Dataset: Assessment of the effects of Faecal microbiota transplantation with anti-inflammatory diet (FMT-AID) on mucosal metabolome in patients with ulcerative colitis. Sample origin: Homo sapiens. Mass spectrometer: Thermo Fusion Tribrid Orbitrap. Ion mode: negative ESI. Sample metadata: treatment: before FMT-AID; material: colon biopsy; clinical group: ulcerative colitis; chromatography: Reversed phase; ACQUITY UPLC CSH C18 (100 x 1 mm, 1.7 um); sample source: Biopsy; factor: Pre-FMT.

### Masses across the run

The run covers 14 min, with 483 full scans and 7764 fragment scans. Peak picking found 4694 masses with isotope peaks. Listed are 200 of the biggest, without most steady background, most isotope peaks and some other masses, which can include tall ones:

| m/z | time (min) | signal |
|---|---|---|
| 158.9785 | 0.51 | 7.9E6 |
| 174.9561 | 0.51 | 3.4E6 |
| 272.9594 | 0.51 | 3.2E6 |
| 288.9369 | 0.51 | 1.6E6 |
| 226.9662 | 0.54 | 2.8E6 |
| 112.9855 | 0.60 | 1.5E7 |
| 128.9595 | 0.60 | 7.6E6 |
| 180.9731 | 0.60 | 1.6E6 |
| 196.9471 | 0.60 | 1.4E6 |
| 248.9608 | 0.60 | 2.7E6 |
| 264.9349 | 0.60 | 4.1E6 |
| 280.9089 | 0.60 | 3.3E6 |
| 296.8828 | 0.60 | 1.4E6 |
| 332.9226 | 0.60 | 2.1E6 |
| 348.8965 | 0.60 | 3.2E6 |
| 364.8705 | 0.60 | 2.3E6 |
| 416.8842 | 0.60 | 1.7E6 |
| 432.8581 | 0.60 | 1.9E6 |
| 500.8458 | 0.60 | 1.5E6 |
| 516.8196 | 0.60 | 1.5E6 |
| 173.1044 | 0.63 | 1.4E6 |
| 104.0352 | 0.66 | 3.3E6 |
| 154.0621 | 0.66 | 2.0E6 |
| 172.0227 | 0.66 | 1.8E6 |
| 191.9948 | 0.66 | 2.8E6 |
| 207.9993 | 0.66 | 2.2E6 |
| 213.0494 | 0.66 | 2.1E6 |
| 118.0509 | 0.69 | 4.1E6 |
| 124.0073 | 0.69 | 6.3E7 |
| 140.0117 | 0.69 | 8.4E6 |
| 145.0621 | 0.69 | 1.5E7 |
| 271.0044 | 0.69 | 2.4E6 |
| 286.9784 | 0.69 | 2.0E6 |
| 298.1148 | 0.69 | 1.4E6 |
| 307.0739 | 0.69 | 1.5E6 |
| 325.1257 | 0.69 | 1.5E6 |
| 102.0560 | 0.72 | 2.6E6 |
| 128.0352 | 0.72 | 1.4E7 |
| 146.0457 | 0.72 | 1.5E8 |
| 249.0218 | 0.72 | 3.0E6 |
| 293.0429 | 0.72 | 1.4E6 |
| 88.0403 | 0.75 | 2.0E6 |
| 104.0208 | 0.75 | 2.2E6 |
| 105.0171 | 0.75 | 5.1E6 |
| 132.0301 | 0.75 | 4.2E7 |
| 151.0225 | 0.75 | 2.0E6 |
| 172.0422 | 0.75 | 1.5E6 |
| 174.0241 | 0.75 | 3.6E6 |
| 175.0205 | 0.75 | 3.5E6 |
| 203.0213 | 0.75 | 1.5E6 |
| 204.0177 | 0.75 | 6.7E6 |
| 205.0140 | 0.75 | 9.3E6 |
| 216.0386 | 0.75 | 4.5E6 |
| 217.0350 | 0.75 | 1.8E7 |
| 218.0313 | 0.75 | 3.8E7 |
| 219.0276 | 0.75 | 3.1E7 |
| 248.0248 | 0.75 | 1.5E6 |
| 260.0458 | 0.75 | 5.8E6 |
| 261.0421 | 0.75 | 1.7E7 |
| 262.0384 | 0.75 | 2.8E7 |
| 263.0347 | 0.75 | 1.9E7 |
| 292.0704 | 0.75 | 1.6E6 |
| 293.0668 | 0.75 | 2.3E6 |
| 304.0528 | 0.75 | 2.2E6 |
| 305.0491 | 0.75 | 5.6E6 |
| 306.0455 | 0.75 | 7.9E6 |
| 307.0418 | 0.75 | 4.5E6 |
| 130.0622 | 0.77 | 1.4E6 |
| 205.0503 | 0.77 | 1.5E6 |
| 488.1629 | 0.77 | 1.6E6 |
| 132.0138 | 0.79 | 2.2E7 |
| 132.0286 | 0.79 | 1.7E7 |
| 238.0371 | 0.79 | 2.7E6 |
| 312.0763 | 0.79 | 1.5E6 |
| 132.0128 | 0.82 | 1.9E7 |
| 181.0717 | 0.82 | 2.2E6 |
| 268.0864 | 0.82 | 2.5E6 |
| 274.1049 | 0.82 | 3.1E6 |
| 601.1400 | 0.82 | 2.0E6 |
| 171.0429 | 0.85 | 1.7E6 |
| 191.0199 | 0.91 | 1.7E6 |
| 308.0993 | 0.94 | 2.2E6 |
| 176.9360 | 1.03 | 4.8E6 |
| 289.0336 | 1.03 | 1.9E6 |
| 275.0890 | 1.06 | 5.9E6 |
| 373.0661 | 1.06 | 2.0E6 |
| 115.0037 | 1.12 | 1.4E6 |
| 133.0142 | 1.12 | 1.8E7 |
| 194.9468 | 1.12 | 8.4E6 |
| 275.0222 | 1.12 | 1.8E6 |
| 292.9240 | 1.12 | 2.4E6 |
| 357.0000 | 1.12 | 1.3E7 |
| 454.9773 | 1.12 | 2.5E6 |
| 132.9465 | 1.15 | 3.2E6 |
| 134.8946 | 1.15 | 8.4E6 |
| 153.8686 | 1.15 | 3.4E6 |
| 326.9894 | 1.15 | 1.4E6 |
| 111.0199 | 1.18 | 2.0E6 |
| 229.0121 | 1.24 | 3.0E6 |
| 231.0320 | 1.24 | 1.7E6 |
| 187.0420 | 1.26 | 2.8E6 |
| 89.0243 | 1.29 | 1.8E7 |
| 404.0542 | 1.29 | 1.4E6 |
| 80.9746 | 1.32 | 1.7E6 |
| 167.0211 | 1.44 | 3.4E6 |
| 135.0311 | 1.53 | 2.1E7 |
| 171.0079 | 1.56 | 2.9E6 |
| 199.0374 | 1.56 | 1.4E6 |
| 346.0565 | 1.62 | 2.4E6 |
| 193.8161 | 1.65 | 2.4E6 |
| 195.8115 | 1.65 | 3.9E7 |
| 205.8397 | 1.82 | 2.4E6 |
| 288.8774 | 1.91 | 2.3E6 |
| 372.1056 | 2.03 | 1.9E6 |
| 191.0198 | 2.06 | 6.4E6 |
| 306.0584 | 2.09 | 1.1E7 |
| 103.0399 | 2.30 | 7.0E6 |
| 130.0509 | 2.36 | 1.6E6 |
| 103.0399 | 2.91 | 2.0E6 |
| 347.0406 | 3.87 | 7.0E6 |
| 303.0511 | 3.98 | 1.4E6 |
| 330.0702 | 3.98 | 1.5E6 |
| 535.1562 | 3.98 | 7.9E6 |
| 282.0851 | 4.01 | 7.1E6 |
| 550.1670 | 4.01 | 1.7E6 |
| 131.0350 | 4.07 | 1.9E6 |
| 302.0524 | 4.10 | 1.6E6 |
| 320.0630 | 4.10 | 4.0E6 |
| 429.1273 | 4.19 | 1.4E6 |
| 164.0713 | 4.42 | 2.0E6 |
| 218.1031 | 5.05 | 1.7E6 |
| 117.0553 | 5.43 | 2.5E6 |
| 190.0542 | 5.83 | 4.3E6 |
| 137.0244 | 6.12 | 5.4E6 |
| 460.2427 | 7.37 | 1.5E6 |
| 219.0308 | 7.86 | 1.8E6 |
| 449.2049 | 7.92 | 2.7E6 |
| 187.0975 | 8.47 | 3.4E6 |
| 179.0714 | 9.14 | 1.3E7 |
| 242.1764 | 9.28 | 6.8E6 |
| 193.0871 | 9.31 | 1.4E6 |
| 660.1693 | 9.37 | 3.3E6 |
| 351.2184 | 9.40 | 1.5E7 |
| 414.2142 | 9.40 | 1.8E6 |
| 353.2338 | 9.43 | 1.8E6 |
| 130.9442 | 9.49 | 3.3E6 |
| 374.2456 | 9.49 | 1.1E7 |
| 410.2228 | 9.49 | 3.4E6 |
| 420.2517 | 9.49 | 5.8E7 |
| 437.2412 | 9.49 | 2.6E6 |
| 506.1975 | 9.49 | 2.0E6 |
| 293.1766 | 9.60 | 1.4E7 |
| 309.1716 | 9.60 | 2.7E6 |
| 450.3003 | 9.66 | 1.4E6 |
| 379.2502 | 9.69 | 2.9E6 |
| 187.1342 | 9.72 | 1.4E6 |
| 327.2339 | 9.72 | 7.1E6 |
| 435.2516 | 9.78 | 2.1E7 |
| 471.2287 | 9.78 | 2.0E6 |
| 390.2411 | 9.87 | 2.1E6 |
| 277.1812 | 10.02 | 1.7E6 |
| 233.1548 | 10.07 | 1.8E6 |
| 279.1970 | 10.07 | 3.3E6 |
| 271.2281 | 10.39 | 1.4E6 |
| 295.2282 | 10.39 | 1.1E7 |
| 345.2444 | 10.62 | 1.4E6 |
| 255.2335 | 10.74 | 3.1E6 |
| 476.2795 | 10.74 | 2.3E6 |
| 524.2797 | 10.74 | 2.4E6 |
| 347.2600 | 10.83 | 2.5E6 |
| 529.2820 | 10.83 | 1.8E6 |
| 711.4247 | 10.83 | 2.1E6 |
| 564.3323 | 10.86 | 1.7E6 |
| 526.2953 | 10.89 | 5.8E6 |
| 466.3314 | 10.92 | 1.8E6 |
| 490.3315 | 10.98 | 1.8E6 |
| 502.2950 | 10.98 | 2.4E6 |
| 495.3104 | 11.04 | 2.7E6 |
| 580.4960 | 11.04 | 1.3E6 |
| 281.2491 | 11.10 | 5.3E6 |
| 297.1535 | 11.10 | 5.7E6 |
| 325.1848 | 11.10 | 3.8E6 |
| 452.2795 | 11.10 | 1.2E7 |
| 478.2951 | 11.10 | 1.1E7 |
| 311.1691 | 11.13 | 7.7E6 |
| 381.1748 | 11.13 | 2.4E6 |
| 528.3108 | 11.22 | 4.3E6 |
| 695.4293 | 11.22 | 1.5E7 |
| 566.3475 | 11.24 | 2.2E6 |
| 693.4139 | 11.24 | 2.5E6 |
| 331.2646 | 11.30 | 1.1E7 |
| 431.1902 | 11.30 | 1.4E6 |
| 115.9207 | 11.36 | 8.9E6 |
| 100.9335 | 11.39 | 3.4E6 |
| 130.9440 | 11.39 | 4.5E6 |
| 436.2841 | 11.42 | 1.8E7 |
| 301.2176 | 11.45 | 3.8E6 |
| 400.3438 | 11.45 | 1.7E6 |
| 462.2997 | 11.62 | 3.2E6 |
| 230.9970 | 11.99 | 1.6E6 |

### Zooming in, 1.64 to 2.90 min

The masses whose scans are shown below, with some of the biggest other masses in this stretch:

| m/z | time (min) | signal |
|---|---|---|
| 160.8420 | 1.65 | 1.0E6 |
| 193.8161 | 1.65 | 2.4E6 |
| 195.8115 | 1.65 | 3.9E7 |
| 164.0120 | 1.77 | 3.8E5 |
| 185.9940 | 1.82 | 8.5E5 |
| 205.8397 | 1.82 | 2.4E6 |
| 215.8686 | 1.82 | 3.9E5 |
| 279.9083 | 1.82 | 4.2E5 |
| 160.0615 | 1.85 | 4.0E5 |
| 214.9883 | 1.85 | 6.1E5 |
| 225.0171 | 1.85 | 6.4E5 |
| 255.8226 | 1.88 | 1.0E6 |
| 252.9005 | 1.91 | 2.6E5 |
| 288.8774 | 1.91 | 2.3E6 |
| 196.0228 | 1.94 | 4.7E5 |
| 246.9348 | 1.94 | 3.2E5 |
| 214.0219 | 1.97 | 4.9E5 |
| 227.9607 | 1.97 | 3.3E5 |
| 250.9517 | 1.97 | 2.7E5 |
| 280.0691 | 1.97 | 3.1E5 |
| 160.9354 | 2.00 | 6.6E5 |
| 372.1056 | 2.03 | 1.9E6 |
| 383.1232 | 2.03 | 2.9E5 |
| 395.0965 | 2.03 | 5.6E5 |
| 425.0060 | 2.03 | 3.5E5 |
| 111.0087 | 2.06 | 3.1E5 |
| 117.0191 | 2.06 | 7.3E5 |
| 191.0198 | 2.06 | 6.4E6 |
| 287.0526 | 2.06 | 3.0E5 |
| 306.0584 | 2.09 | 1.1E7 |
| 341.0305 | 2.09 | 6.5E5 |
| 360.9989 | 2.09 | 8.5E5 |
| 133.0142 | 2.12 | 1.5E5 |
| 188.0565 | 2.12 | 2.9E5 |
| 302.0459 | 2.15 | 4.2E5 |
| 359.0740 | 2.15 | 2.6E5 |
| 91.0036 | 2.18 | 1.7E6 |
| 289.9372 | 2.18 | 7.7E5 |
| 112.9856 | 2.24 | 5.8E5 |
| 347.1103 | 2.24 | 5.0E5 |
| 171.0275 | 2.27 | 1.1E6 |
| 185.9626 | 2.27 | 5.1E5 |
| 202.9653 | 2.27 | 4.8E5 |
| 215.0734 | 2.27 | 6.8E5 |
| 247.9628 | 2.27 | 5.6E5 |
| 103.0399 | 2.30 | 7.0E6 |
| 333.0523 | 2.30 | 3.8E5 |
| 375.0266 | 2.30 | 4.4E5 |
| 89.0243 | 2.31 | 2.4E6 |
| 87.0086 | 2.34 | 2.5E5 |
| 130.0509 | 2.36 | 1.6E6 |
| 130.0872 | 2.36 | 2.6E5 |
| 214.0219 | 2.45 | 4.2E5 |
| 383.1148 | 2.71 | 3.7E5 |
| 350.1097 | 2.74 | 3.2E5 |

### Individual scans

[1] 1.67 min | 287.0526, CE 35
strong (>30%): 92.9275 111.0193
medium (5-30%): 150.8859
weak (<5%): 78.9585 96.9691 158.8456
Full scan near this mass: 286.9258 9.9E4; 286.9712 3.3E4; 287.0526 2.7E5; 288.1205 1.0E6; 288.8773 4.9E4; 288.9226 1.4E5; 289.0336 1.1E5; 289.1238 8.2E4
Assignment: Likely inorganic or metal-containing ion.

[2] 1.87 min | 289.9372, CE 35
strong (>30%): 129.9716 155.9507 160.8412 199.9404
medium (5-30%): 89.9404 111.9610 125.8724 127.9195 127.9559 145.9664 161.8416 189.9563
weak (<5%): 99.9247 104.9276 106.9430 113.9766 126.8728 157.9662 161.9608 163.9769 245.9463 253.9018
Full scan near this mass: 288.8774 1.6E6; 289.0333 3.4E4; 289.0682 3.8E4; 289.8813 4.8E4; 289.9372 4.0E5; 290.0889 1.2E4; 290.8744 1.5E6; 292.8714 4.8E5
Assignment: Likely inorganic or metal-containing ion.

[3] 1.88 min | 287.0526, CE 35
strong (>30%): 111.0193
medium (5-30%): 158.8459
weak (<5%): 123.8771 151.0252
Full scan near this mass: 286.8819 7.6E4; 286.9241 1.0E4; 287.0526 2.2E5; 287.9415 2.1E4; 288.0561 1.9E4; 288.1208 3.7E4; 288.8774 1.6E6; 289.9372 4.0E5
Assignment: C10H11N2O8-; most likely C10H12N2O8 as [M-H]-. No structure assigned.
Candidates for C10H12N2O8 [M-H]-, with the chance of each: Orotidine, O=C(O)c1cc(=O)[nH]c(=O)n1C1OC(CO)C(O)C1O: 16% | something else: 84%
Fragment ions: 111.0193 C4H3N2O2-

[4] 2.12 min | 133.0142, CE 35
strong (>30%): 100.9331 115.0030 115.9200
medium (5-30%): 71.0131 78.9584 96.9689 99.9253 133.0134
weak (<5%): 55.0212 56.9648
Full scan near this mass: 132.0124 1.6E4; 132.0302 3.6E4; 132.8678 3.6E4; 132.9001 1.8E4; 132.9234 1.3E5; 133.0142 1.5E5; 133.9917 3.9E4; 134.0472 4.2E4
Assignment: Ion formula C4H5O5-; adduct and structure open. A better scan would help confirm this. Much of the strong signal is not assigned to this ion. The spectrum may be mixed.

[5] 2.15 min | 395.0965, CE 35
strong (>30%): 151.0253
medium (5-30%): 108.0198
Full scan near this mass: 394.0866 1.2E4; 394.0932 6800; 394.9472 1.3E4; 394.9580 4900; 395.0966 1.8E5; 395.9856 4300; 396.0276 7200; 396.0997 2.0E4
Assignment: Formula candidates: C12H20N4O9P- 0.11.

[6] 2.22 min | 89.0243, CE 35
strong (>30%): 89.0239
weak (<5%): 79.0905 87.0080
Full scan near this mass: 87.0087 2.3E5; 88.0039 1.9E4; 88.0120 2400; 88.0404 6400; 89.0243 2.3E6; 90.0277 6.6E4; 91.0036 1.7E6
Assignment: Ion formula C3H5O3-; adduct and structure open. A better scan would help confirm this.

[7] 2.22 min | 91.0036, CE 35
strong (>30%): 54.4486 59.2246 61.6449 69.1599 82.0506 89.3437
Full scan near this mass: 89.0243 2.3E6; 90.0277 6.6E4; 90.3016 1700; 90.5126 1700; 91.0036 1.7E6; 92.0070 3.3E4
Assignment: Tentative composition C2H3O4-. A better scan would help confirm this. Much of the strong signal is not assigned to this ion.

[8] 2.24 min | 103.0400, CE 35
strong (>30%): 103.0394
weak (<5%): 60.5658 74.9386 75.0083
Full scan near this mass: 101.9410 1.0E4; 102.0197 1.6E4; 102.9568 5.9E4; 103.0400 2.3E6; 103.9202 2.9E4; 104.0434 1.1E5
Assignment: Ion formula C4H7O3-; adduct and structure open. A better scan would help confirm this.

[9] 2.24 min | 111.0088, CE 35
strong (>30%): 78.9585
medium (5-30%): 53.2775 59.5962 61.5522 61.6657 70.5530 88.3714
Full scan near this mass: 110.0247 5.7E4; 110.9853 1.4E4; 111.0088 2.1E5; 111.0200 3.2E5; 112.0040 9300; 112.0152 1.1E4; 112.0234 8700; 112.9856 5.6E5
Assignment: Ion formula C5H3O3-; adduct and structure open. A better scan would help confirm this. Much of the strong signal is not assigned to this ion. The spectrum may be mixed.

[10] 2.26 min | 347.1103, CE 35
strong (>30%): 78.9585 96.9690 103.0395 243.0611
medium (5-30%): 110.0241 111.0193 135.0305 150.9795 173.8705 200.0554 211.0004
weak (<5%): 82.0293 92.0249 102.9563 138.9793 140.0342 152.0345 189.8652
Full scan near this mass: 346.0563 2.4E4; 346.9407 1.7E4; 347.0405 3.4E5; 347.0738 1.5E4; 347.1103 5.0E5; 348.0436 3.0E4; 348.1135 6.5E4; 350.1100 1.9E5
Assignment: Not annotated.

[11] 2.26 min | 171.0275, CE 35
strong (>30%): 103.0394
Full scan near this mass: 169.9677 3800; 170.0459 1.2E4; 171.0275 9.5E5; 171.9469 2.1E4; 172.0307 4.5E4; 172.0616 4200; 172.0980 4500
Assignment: C5H8NaO5-; most likely C4H8O3 as [M-H+HCOONa]-. No structure assigned. Another ion of the same compound would help confirm this.
Fragment ions: 103.0394 C4H7O3- (loss of CHNaO2)

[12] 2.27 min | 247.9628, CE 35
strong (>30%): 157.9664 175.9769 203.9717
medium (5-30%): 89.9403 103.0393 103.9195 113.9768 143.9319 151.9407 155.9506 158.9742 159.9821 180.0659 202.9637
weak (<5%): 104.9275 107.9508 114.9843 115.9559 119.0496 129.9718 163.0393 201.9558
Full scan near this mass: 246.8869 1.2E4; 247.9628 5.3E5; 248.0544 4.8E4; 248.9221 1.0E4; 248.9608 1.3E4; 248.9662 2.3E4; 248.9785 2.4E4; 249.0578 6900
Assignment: Likely inorganic or metal-containing ion.

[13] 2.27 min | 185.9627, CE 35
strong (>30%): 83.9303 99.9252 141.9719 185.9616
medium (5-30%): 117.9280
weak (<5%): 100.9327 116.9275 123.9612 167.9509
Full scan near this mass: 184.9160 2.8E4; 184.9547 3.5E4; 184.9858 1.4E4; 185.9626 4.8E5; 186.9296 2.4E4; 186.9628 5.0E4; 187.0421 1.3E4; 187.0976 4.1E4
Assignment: Likely inorganic or metal-containing ion.

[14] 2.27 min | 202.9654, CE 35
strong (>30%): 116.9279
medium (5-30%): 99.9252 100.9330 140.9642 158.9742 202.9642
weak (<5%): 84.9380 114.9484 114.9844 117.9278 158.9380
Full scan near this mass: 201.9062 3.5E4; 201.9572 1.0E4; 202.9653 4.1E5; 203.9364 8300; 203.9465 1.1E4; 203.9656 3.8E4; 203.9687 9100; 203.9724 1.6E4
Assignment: Likely inorganic or metal-containing ion.

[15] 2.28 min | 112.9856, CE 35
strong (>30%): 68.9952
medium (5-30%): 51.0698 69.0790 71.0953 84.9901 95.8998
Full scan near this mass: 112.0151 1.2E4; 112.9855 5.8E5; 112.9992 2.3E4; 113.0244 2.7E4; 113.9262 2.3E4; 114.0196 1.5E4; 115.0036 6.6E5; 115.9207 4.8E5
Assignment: C2F3O2-; most likely C2HF3O2 as [M-H]-. No structure assigned. A better scan would help confirm this.
Candidates for C2HF3O2 [M-H]-, with the chance of each: Trifluoroacetic acid, O=C(O)C(F)(F)F: 42% | 2,2-difluoro-2-hydroxyacetyl fluoride, O=C(F)C(O)(F)F: 25% | difluoromethyl carbonofluoridate, O=C(F)OC(F)F: 3% | something else: 30%
Fragment ions: 84.9901 CF3O- (loss of CO) | 68.9952 CF3- (loss of CO2)

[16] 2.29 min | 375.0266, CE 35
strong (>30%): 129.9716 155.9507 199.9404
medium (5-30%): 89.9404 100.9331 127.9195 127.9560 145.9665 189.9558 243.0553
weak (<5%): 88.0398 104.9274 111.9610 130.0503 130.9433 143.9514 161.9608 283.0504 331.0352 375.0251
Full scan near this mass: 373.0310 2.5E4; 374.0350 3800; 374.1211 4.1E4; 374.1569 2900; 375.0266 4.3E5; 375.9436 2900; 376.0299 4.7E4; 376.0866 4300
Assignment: Likely inorganic or metal-containing ion.

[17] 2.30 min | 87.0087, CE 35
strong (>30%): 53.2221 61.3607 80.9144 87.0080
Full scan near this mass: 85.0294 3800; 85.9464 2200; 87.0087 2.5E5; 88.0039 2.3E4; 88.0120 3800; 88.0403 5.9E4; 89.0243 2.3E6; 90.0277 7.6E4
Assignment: Tentative composition C3H3O3-. A better scan would help confirm this. Much of the strong signal is not assigned to this ion.

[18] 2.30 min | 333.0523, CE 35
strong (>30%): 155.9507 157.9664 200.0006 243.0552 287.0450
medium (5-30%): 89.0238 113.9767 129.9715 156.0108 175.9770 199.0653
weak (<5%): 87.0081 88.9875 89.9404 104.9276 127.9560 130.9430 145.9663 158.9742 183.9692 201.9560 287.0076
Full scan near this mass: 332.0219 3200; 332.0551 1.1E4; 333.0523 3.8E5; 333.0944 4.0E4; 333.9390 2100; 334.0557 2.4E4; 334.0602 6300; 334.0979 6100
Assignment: Formula candidates: C10H15N4O5P2- 0.22; C10H13N4O7S- 0.08. Neutral losses: CH2O2 to 287.0450, C8H13NO5 to 129.9715.

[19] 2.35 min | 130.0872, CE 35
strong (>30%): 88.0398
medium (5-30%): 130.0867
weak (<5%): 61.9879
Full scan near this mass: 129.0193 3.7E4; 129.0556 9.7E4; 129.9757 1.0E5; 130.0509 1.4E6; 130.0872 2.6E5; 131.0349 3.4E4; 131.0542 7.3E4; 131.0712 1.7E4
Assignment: C6H12NO2-; most likely C6H13NO2 as [M-H]-. No structure assigned. A better scan would help confirm this. The spectrum may be mixed.
Fragment ions: 130.0867 precursor | 88.0398 C3H6NO2- (loss of C3H6)

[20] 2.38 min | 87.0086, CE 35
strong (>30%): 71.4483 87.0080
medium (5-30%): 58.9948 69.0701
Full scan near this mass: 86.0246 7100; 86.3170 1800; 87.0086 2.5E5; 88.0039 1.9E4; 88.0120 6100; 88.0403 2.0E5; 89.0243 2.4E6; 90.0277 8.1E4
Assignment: Tentative composition C3H3O3-. A better scan would help confirm this.

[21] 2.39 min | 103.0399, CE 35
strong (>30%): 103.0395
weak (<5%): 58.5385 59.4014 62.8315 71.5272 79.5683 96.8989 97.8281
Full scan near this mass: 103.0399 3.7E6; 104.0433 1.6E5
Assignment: Elutes with scan 11, and together they fit one molecule, C4H8O3, as [M-H+HCOONa]- there and [M-H]- here. The ion is then C4H7O3-.

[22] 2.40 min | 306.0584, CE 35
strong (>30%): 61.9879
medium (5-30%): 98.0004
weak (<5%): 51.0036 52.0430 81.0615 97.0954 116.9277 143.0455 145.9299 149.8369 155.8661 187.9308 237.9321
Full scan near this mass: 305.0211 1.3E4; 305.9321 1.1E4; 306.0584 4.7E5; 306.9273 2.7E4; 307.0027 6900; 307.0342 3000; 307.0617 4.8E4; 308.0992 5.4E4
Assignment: Formula candidates: C9H12N3O9- 0.57.

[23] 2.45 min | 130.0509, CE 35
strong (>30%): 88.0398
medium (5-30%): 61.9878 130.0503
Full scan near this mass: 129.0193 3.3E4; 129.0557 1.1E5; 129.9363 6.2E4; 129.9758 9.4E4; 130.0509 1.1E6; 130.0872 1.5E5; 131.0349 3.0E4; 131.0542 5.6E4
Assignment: Likely N-acetylalanine, CC(=O)NC(C)C(=O)O (C5H9NO3, [M-H]-).
Candidates for C5H9NO3 [M-H]-, with the chance of each: N-acetylalanine, CC(=O)NC(C)C(=O)O: 78% | something else: 22%
Fragment ions: 130.0503 precursor | 88.0398 C3H6NO2- (loss of C2H2O)

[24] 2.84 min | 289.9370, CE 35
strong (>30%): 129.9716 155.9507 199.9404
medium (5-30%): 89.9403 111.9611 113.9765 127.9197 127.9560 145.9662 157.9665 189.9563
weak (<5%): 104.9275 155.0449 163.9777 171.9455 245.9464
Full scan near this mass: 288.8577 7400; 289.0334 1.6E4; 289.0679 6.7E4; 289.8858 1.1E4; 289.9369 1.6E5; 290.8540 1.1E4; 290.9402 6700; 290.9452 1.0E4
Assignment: Likely inorganic or metal-containing ion.

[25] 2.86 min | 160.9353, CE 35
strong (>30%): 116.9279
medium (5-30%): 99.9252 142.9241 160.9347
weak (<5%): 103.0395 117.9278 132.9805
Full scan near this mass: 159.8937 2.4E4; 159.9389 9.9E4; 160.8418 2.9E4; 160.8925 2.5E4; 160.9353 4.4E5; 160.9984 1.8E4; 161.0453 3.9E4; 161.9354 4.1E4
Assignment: Likely inorganic or metal-containing ion.

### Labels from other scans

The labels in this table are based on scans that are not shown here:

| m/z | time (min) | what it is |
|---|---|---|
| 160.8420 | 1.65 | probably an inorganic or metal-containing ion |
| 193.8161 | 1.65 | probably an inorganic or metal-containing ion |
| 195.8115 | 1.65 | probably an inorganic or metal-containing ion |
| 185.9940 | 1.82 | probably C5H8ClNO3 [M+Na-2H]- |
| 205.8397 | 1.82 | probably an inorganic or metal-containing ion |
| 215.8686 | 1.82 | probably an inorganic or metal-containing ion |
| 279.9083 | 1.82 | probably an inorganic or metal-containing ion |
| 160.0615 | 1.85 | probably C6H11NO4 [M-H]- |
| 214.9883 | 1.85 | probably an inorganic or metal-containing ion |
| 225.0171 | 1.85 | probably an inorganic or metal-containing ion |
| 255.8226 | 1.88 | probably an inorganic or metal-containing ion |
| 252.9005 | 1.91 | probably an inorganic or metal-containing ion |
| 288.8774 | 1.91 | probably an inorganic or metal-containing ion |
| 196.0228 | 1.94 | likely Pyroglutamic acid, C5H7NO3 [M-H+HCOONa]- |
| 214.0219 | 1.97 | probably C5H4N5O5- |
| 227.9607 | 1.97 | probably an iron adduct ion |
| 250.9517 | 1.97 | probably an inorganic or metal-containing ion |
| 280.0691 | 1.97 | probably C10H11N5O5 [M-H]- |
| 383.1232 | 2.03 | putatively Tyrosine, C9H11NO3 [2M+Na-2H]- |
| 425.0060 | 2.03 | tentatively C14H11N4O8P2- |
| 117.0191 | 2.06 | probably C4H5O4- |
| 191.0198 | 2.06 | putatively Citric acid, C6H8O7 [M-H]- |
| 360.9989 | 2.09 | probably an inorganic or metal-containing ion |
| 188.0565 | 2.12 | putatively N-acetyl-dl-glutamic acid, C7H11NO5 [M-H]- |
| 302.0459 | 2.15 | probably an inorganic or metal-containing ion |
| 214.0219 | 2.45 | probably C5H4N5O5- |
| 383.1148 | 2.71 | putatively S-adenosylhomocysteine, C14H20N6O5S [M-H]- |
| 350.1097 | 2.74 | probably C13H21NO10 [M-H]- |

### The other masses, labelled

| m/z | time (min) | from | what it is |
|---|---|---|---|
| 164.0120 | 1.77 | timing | probably [M-H]- of the molecule that gives 185.9940 (C5H8ClNO3) |
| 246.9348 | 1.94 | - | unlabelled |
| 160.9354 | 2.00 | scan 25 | probably an inorganic or metal-containing ion |
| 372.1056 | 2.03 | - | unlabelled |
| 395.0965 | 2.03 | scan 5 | unlabelled |
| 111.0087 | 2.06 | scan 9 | probably C5H3O3- (the spectrum may be mixed) |
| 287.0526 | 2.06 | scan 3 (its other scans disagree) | probably C10H12N2O8 [M-H]- |
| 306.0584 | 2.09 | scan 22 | unlabelled |
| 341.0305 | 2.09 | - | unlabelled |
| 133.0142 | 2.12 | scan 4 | probably C4H5O5- (the spectrum may be mixed) |
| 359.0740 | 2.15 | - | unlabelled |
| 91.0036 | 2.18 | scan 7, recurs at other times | tentatively C2H3O4- (the spectrum may be mixed) (perhaps background, or a peak's tail) |
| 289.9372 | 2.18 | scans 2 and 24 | probably an inorganic or metal-containing ion |
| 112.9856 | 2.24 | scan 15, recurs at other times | probably C2HF3O2 [M-H]- (perhaps background, or a peak's tail) |
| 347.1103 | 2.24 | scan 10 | unlabelled |
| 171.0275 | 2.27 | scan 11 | probably C4H8O3 [M-H+HCOONa]- |
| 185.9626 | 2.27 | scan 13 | probably an inorganic or metal-containing ion |
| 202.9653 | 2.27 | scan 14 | probably an inorganic or metal-containing ion |
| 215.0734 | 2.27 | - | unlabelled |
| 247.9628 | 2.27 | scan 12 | probably an inorganic or metal-containing ion |
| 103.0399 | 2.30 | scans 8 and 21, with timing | probably [M-H]- of the molecule that gives 171.0275 (C4H8O3) |
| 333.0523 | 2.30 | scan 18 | unlabelled |
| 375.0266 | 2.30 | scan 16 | probably an inorganic or metal-containing ion |
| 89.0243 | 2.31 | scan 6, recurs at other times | probably C3H5O3- (perhaps background, or a peak's tail) |
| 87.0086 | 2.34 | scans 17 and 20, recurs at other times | tentatively C3H3O3- (the spectrum may be mixed) (perhaps background, or a peak's tail) |
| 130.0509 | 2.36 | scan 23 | likely N-acetylalanine, C5H9NO3 [M-H]- |
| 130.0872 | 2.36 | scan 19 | probably C6H13NO2 [M-H]- (the spectrum may be mixed) |

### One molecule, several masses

- At 1.82 min, 2 masses probably come from one molecule, C5H8ClNO3: 185.9940 [M+Na-2H]- and 164.0120 [M-H]-.
- At 2.27 min, 2 masses probably come from one molecule, C4H8O3: 171.0275 [M-H+HCOONa]- and 103.0399 [M-H]-.